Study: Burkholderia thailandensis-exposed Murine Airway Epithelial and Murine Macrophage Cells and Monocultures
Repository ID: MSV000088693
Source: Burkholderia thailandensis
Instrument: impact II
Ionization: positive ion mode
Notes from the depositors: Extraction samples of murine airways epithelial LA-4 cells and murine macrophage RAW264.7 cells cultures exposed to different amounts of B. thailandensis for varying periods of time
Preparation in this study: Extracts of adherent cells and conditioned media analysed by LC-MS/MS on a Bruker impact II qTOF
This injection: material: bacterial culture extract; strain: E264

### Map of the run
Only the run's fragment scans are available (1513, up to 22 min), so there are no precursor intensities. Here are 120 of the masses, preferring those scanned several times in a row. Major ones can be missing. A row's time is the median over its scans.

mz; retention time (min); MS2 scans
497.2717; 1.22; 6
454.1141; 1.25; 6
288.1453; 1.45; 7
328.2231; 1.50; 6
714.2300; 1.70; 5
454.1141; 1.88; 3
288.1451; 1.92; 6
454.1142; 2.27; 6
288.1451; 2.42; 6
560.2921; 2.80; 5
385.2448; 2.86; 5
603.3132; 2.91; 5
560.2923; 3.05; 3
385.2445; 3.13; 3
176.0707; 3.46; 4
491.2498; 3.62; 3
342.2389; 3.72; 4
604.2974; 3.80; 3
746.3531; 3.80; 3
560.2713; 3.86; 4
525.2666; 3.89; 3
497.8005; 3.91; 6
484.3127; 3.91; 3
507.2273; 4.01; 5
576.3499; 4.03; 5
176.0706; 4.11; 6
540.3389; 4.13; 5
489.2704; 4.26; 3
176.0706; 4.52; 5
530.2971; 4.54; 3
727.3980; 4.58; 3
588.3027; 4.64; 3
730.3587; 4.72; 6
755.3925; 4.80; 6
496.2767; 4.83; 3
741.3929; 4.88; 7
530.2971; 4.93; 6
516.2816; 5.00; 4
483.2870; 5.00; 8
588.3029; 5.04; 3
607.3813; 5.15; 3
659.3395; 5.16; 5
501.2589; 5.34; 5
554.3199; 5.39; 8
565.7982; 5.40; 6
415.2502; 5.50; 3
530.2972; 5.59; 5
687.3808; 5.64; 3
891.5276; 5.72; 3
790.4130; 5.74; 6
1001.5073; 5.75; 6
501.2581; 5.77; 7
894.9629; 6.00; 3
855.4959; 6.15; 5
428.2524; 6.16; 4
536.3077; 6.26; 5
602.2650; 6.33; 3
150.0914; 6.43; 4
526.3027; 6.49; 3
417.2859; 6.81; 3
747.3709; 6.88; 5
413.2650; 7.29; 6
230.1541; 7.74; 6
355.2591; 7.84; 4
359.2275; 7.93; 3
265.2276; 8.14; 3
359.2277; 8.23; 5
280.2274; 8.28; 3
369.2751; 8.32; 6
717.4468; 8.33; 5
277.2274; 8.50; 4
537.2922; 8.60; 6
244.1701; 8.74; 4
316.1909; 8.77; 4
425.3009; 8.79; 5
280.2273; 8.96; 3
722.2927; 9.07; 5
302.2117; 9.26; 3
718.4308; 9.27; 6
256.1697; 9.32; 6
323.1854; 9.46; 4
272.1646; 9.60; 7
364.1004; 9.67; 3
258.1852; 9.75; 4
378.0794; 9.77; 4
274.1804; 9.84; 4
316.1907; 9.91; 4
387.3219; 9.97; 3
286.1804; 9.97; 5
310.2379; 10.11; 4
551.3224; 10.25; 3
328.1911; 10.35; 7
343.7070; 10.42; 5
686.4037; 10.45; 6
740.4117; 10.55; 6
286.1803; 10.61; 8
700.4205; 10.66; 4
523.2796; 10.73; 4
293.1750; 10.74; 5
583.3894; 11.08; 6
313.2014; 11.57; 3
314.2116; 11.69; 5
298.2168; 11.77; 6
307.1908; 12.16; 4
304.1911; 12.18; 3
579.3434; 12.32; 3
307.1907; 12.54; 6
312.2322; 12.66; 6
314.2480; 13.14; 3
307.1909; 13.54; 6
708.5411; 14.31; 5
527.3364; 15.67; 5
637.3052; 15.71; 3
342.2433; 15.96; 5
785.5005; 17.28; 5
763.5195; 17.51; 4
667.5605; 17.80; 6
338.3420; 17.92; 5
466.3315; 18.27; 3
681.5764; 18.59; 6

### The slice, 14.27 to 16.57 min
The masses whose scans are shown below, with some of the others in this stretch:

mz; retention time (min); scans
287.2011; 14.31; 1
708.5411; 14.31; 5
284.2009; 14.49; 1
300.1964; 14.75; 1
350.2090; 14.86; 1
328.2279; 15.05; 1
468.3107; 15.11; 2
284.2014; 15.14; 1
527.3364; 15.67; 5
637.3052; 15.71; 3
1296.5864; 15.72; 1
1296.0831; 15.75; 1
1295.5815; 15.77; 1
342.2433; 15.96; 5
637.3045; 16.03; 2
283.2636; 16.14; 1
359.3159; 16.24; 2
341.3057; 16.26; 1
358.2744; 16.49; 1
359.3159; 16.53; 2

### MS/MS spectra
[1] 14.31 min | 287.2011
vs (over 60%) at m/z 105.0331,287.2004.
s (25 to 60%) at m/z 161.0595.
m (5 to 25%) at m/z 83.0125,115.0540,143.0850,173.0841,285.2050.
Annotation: C19H27O2+; most likely C19H26O2 as [M+H]+. No structure assigned.
Assigned peaks:
- 83.0125: C4H3O2+
- 105.0331: C7H5O+
- 115.0540: C9H7+
- 143.0850: C11H11+
- 161.0595: C10H9O2+
- 287.2004: C19H27O2+ precursor

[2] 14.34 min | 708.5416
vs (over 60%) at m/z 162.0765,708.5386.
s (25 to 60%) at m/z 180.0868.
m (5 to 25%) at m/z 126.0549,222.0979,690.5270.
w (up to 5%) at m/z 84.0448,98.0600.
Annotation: [M+H]+ of C41H73NO8; best candidate, uncertain: Bacteriohopanetetrol carbapseudopentose ether, CC(CCC(O)C(O)C(O)COC1C(N)C(O)C(O)C1(O)CO)C1CCC2(C)C1CCC1(C)C2CCC2C3(C)CCCC(C)(C)C3CCC21C. Likely class: Prenol lipids.
Structure candidates for C41H73NO8 [M+H]+, most likely first:
- Bacteriohopanetetrol carbapseudopentose ether, CC(CCC(O)C(O)C(O)COC1C(N)C(O)C(O)C1(O)CO)C1CCC2(C)C1CCC1(C)C2CCC2C3(C)CCCC(C)(C)C3CCC21C, p=64%
- Bacteriohopanetetrol glucosamine, CC(CCC(O)C(O)C(O)COC1OC(CO)C(O)C(O)C1N)C1CCC2(C)C1CCC1(C)C2CCC2C3(C)CCCC(C)(C)C3CCC21C, p=4%
- something else, p=32%
Assigned peaks:
- 84.0448: C4H6NO+
- 98.0600: C5H8NO+
- 126.0549: C6H8NO2+
- 162.0765: C6H12NO4+
- 180.0868: C6H14NO5+
- 222.0979: C8H16NO6+
- 708.5386: C41H74NO8+ precursor

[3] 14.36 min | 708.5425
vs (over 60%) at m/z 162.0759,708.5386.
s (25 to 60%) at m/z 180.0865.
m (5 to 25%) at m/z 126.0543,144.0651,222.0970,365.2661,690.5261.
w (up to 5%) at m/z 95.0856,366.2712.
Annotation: [M+H]+ of C41H73NO8. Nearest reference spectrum Bacteriohopanetetrol carbapseudopentose ether, CC(CCC(O)C(O)C(O)COC1C(N)C(O)C(O)C1(O)CO)C1CCC2(C)C1CCC1(C)C2CCC2C3(C)CCCC(C)(C)C3CCC21C; the fit is partial, so an isomer is as likely.
Assigned peaks:
- 95.0856: C7H11+
- 126.0543: C6H8NO2+
- 144.0651: C6H10NO3+
- 162.0759: C6H12NO4+
- 180.0865: C6H14NO5+
- 222.0970: C8H16NO6+
- 708.5386: C41H74NO8+ precursor

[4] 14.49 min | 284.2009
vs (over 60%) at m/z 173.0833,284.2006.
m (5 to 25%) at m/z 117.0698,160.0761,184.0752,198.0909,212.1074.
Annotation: C19H26NO+; most likely C19H25NO as [M+H]+. No structure assigned. Likely class: Quinolines and derivatives.
Structure candidates for C19H25NO [M+H]+, most likely first:
- 3-methyl-2-[(E)-non-2-enyl]-1H-quinolin-4-one, CCCCCCC=CCc1[nH]c2ccccc2c(=O)c1C, p=28%
- something else, p=72%
Assigned peaks:
- 117.0698: C9H9+
- 160.0761: C10H10NO+
- 173.0833: C11H11NO+•
- 184.0752: C12H10NO+
- 198.0909: C13H12NO+
- 212.1074: C14H14NO+
- 284.2006: C19H26NO+ precursor

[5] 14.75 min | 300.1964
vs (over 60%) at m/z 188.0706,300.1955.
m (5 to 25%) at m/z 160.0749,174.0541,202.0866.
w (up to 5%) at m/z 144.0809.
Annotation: Ranked ion formulas (unconfirmed): C19H26NO2+ 0.33. Small ions: 144.0809 C10H10N+.

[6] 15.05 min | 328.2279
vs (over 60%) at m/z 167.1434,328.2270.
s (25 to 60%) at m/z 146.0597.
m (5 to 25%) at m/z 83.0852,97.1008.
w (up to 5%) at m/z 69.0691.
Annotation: Ranked ion formulas (unconfirmed): C21H30NO2+ 0.50. Top candidate: [M+H]+ of C21H29NO2. If C21H30NO2+: assigned ions: 167.1434 C11H19O+, 146.0597 C9H8NO+, 97.1008 C7H13+, 83.0852 C6H11+, 69.0691 C5H9+.

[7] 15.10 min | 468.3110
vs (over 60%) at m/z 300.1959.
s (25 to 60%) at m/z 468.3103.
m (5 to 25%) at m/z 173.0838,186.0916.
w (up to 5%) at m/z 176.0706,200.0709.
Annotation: Formula only (level 4): C29H41NO4, [M+H]+.
Assigned peaks:
- 173.0838: C11H11NO+•
- 176.0706: C10H10NO2+
- 186.0916: C12H12NO+
- 200.0709: C12H10NO2+
- 300.1959: C19H26NO2+
- 468.3103: C29H42NO4+ precursor

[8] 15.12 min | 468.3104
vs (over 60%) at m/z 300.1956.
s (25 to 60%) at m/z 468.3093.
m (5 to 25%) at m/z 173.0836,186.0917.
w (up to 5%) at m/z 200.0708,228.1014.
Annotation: Ranked ion formulas (unconfirmed): C29H42NO4+ 0.84. Top candidate: [M+H]+ of C29H41NO4. If C29H42NO4+: fragments: 300.1956 C19H26NO2+, 228.1014 C14H14NO2+, 200.0708 C12H10NO2+, 186.0917 C12H12NO+.

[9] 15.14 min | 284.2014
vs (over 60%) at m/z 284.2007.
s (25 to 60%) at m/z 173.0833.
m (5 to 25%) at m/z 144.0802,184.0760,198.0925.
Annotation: [M+H]+ of C19H25NO; a weak lead is 3-methyl-2-[(E)-non-2-enyl]-1H-quinolin-4-one, CCCCCCC=CCc1[nH]c2ccccc2c(=O)c1C or something close to it. Likely class: Quinolines and derivatives.
Structure candidates for C19H25NO [M+H]+, most likely first:
- 3-methyl-2-[(E)-non-2-enyl]-1H-quinolin-4-one, CCCCCCC=CCc1[nH]c2ccccc2c(=O)c1C, p=29%
- something else, p=71%
Assigned peaks:
- 144.0802: C10H10N+
- 173.0833: C11H11NO+•
- 184.0760: C12H10NO+
- 284.2007: C19H26NO+ precursor

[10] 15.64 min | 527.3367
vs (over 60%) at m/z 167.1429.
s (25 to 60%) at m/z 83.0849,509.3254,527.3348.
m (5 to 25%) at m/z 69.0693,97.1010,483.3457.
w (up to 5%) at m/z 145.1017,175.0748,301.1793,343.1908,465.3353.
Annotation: C32H47O6+; most likely C32H46O6 as [M+H]+. No structure assigned.
Assigned peaks:
- 69.0693: C5H9+
- 83.0849: C6H11+
- 97.1010: C7H13+
- 145.1017: C11H13+
- 167.1429: C11H19O+
- 175.0748: C11H11O2+
- 301.1793: C19H25O3+
- 343.1908: C21H27O4+
- 465.3353: C31H45O3+
- 483.3457: C31H47O4+
- 509.3254: C32H45O5+
- 527.3348: C32H47O6+ precursor

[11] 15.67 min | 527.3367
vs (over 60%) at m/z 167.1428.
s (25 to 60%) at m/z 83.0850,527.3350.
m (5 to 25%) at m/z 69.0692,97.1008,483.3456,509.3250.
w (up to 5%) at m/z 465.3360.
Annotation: C32H47O6+; most likely C32H46O6 as [M+H]+. No structure assigned.
Assigned peaks:
- 69.0692: C5H9+
- 83.0850: C6H11+
- 97.1008: C7H13+
- 167.1428: C11H19O+
- 465.3360: C31H45O3+
- 483.3456: C31H47O4+
- 509.3250: C32H45O5+
- 527.3350: C32H47O6+ precursor

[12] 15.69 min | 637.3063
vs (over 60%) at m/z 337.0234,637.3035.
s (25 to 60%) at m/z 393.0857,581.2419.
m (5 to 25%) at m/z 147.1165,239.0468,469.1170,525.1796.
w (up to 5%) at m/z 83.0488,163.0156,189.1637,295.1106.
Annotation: [M+H]+ of C33H50O8P2; best candidate, uncertain: CC(C)(C)c1ccc(OP2(=O)OCC3(CO2)COP(=O)(Oc2ccc(C(C)(C)C)cc2C(C)(C)C)OC3)c(C(C)(C)C)c1.
Structure candidates for C33H50O8P2 [M+H]+, most likely first:
- CC(C)(C)c1ccc(OP2(=O)OCC3(CO2)COP(=O)(Oc2ccc(C(C)(C)C)cc2C(C)(C)C)OC3)c(C(C)(C)C)c1, p=64%
- something else, p=36%
Assigned peaks:
- 83.0488: C5H7O+
- 147.1165: C11H15+
- 163.0156: C5H8O4P+
- 189.1637: C14H21+
- 239.0468: C11H12O4P+
- 337.0234: C11H15O8P2+
- 393.0857: C15H23O8P2+
- 469.1170: C21H27O8P2+
- 525.1796: C25H35O8P2+
- 581.2419: C29H43O8P2+
- 637.3035: C33H51O8P2+ precursor

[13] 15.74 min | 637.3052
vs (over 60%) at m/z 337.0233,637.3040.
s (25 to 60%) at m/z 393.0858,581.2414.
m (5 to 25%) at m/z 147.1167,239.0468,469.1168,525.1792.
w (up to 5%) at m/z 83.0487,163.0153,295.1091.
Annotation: [M+H]+ of C33H50O8P2; best candidate, uncertain: CC(C)(C)c1ccc(OP2(=O)OCC3(CO2)COP(=O)(Oc2ccc(C(C)(C)C)cc2C(C)(C)C)OC3)c(C(C)(C)C)c1.
Structure candidates for C33H50O8P2 [M+H]+, most likely first:
- CC(C)(C)c1ccc(OP2(=O)OCC3(CO2)COP(=O)(Oc2ccc(C(C)(C)C)cc2C(C)(C)C)OC3)c(C(C)(C)C)c1, p=64%
- something else, p=36%
Assigned peaks:
- 83.0487: C5H7O+
- 147.1167: C11H15+
- 163.0153: C5H8O4P+
- 239.0468: C11H12O4P+
- 295.1091: C15H20O4P+
- 337.0233: C11H15O8P2+
- 393.0858: C15H23O8P2+
- 469.1168: C21H27O8P2+
- 525.1792: C25H35O8P2+
- 581.2414: C29H43O8P2+
- 637.3040: C33H51O8P2+ precursor

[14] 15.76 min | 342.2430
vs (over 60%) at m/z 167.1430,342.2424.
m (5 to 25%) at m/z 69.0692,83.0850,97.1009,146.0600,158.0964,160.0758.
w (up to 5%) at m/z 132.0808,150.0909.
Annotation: C22H32NO2+; most likely C22H31NO2 as [M+H]+. No structure assigned.
Assigned peaks:
- 69.0692: C5H9+
- 83.0850: C6H11+
- 97.1009: C7H13+
- 132.0808: C9H10N+
- 146.0600: C9H8NO+
- 150.0909: C9H12NO+
- 158.0964: C11H12N+
- 160.0758: C10H10NO+
- 167.1430: C11H19O+
- 342.2424: C22H32NO2+ precursor

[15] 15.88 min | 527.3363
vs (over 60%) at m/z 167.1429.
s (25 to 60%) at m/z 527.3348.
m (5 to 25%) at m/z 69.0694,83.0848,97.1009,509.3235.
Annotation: C32H47O6+; most likely C32H46O6 as [M+H]+. No structure assigned.
Assigned peaks:
- 69.0694: C5H9+
- 83.0848: C6H11+
- 97.1009: C7H13+
- 167.1429: C11H19O+
- 527.3348: C32H47O6+ precursor

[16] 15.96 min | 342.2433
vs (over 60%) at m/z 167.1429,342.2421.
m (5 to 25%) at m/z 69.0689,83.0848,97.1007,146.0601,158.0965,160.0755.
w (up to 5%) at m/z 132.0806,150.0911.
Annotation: C22H32NO2+; most likely C22H31NO2 as [M+H]+. No structure assigned.
Assigned peaks:
- 69.0689: C5H9+
- 83.0848: C6H11+
- 97.1007: C7H13+
- 132.0806: C9H10N+
- 146.0601: C9H8NO+
- 150.0911: C9H12NO+
- 158.0965: C11H12N+
- 160.0755: C10H10NO+
- 167.1429: C11H19O+
- 342.2421: C22H32NO2+ precursor

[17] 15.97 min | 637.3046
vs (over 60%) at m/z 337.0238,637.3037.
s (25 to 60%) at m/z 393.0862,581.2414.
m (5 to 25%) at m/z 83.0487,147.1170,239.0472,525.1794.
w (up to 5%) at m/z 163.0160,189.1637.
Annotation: [M+H]+ of C33H50O8P2; best candidate, uncertain: CC(C)(C)c1ccc(OP2(=O)OCC3(CO2)COP(=O)(Oc2ccc(C(C)(C)C)cc2C(C)(C)C)OC3)c(C(C)(C)C)c1.
Structure candidates for C33H50O8P2 [M+H]+, most likely first:
- CC(C)(C)c1ccc(OP2(=O)OCC3(CO2)COP(=O)(Oc2ccc(C(C)(C)C)cc2C(C)(C)C)OC3)c(C(C)(C)C)c1, p=63%
- something else, p=37%
Assigned peaks:
- 83.0487: C5H7O+
- 147.1170: C11H15+
- 163.0160: C5H8O4P+
- 189.1637: C14H21+
- 239.0472: C11H12O4P+
- 337.0238: C11H15O8P2+
- 393.0862: C15H23O8P2+
- 525.1794: C25H35O8P2+
- 581.2414: C29H43O8P2+
- 637.3037: C33H51O8P2+ precursor

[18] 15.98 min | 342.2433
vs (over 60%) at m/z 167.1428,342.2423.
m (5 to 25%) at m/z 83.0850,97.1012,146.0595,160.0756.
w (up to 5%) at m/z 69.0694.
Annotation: C22H32NO2+; most likely C22H31NO2 as [M+H]+. No structure assigned.
Assigned peaks:
- 69.0694: C5H9+
- 83.0850: C6H11+
- 97.1012: C7H13+
- 146.0595: C9H8NO+
- 160.0756: C10H10NO+
- 167.1428: C11H19O+
- 342.2423: C22H32NO2+ precursor

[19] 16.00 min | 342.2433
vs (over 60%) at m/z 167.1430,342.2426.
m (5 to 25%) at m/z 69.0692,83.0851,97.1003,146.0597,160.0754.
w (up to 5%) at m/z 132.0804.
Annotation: C22H32NO2+; most likely C22H31NO2 as [M+H]+. No structure assigned.
Assigned peaks:
- 69.0692: C5H9+
- 83.0851: C6H11+
- 97.1003: C7H13+
- 132.0804: C9H10N+
- 146.0597: C9H8NO+
- 160.0754: C10H10NO+
- 167.1430: C11H19O+
- 342.2426: C22H32NO2+ precursor

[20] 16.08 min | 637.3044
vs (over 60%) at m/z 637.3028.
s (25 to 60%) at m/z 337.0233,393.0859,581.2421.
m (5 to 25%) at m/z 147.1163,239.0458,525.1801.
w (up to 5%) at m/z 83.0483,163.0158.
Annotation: [M+H]+ of C33H50O8P2; best candidate, uncertain: CC(C)(C)c1ccc(OP2(=O)OCC3(CO2)COP(=O)(Oc2ccc(C(C)(C)C)cc2C(C)(C)C)OC3)c(C(C)(C)C)c1.
Structure candidates for C33H50O8P2 [M+H]+, most likely first:
- CC(C)(C)c1ccc(OP2(=O)OCC3(CO2)COP(=O)(Oc2ccc(C(C)(C)C)cc2C(C)(C)C)OC3)c(C(C)(C)C)c1, p=64%
- something else, p=36%
Assigned peaks:
- 83.0483: C5H7O+
- 147.1163: C11H15+
- 163.0158: C5H8O4P+
- 337.0233: C11H15O8P2+
- 393.0859: C15H23O8P2+
- 525.1801: C25H35O8P2+
- 581.2421: C29H43O8P2+
- 637.3028: C33H51O8P2+ precursor

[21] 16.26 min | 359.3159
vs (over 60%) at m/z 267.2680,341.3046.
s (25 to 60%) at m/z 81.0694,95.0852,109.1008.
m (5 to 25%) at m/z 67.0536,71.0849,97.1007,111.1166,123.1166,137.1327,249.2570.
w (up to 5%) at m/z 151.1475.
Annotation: Level 3: C21H42O4 | [M+H]+ | MG 18:0 or isomer. Class: monoacylglycerol.
Assigned peaks:
- 67.0536: C5H7+
- 71.0849: C5H11+
- 81.0694: C6H9+
- 95.0852: C7H11+
- 97.1007: C7H13+
- 109.1008: C8H13+
- 111.1166: C8H15+
- 123.1166: C9H15+
- 137.1327: C10H17+
- 151.1475: C11H19+
- 249.2570: C18H33+
- 267.2680: C18H35O+
- 341.3046: C21H41O3+

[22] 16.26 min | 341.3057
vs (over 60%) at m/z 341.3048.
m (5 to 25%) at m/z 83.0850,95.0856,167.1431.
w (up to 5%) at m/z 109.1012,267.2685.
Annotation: Appears at about the same time as scan 21, and the two masses fit one molecule, C21H42O4, as [M+H]+ there and [M+H-H2O]+ here. So this ion is probably C21H41O3+.
Assigned peaks:
- 83.0850: C6H11+
- 95.0856: C7H11+
- 109.1012: C8H13+
- 167.1431: C11H19O+
- 267.2685: C18H35O+
- 341.3048: C21H41O3+ precursor

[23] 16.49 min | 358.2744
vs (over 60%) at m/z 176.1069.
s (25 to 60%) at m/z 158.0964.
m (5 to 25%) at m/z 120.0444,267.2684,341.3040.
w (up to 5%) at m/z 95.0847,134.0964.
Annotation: Ion formula probably C23H36NO2+.
Assigned peaks:
- 95.0847: C7H11+
- 120.0444: C7H6NO+
- 134.0964: C9H12N+
- 158.0964: C11H12N+
- 176.1069: C11H14NO+

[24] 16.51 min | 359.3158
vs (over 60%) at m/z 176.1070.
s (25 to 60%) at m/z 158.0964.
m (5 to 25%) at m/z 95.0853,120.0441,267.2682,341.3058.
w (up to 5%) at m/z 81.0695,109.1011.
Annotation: Ion formula C21H43O4+; adduct and structure open. Some main peaks are unassigned, so the spectrum may be mixed.

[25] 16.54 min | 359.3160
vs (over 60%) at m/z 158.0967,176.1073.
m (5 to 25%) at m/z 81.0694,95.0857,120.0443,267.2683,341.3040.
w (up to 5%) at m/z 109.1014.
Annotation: Ion formula C21H43O4+; adduct and structure open. Some main peaks are unassigned, so the spectrum may be mixed.

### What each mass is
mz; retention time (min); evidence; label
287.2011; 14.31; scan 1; probably C19H26O2 [M+H]+
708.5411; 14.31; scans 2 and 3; tentatively Bacteriohopanetetrol carbapseudopentose ether, C41H73NO8 [M+H]+
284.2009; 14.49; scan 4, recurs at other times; probably C19H25NO [M+H]+ (perhaps background, or a peak's tail)
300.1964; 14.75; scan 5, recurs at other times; unknown (perhaps background, or a peak's tail)
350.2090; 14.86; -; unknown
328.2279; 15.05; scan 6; unknown
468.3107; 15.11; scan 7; probably C29H41NO4 [M+H]+
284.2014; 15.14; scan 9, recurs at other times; tentatively 3-methyl-2-[(E)-non-2-enyl]-1H-quinolin-4-one or an isomer, C19H25NO [M+H]+ (perhaps background, or a peak's tail)
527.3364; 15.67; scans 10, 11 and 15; probably C32H46O6 [M+H]+
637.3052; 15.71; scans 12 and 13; tentatively CC(C)(C)c1ccc(OP2(=O)OCC3(CO2)COP(=O)(Oc2ccc(C(C)(C)C)cc2C(C)(C)C)OC3)c(C(C)(C)C)c1, C33H50O8P2 [M+H]+, usually a lab contaminant
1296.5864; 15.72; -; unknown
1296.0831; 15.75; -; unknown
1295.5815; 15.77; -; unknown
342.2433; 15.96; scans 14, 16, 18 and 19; probably C22H31NO2 [M+H]+
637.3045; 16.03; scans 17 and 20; tentatively CC(C)(C)c1ccc(OP2(=O)OCC3(CO2)COP(=O)(Oc2ccc(C(C)(C)C)cc2C(C)(C)C)OC3)c(C(C)(C)C)c1, C33H50O8P2 [M+H]+, usually a lab contaminant
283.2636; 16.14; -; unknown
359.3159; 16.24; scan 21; tentatively MG 18:0 or an isomer, C21H42O4 [M+H]+
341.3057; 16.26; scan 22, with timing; probably [M+H-H2O]+ of the molecule that gives 359.3159 (tentatively MG 18:0 or an isomer)
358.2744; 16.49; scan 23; tentatively C23H36NO2+
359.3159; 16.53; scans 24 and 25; probably C21H43O4+ (the spectrum may be mixed)

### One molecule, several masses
- At 16.24 min, 2 masses probably come from one molecule, tentatively MG 18:0 or an isomer (C21H42O4): 359.3159 [M+H]+ and 341.3057 [M+H-H2O]+.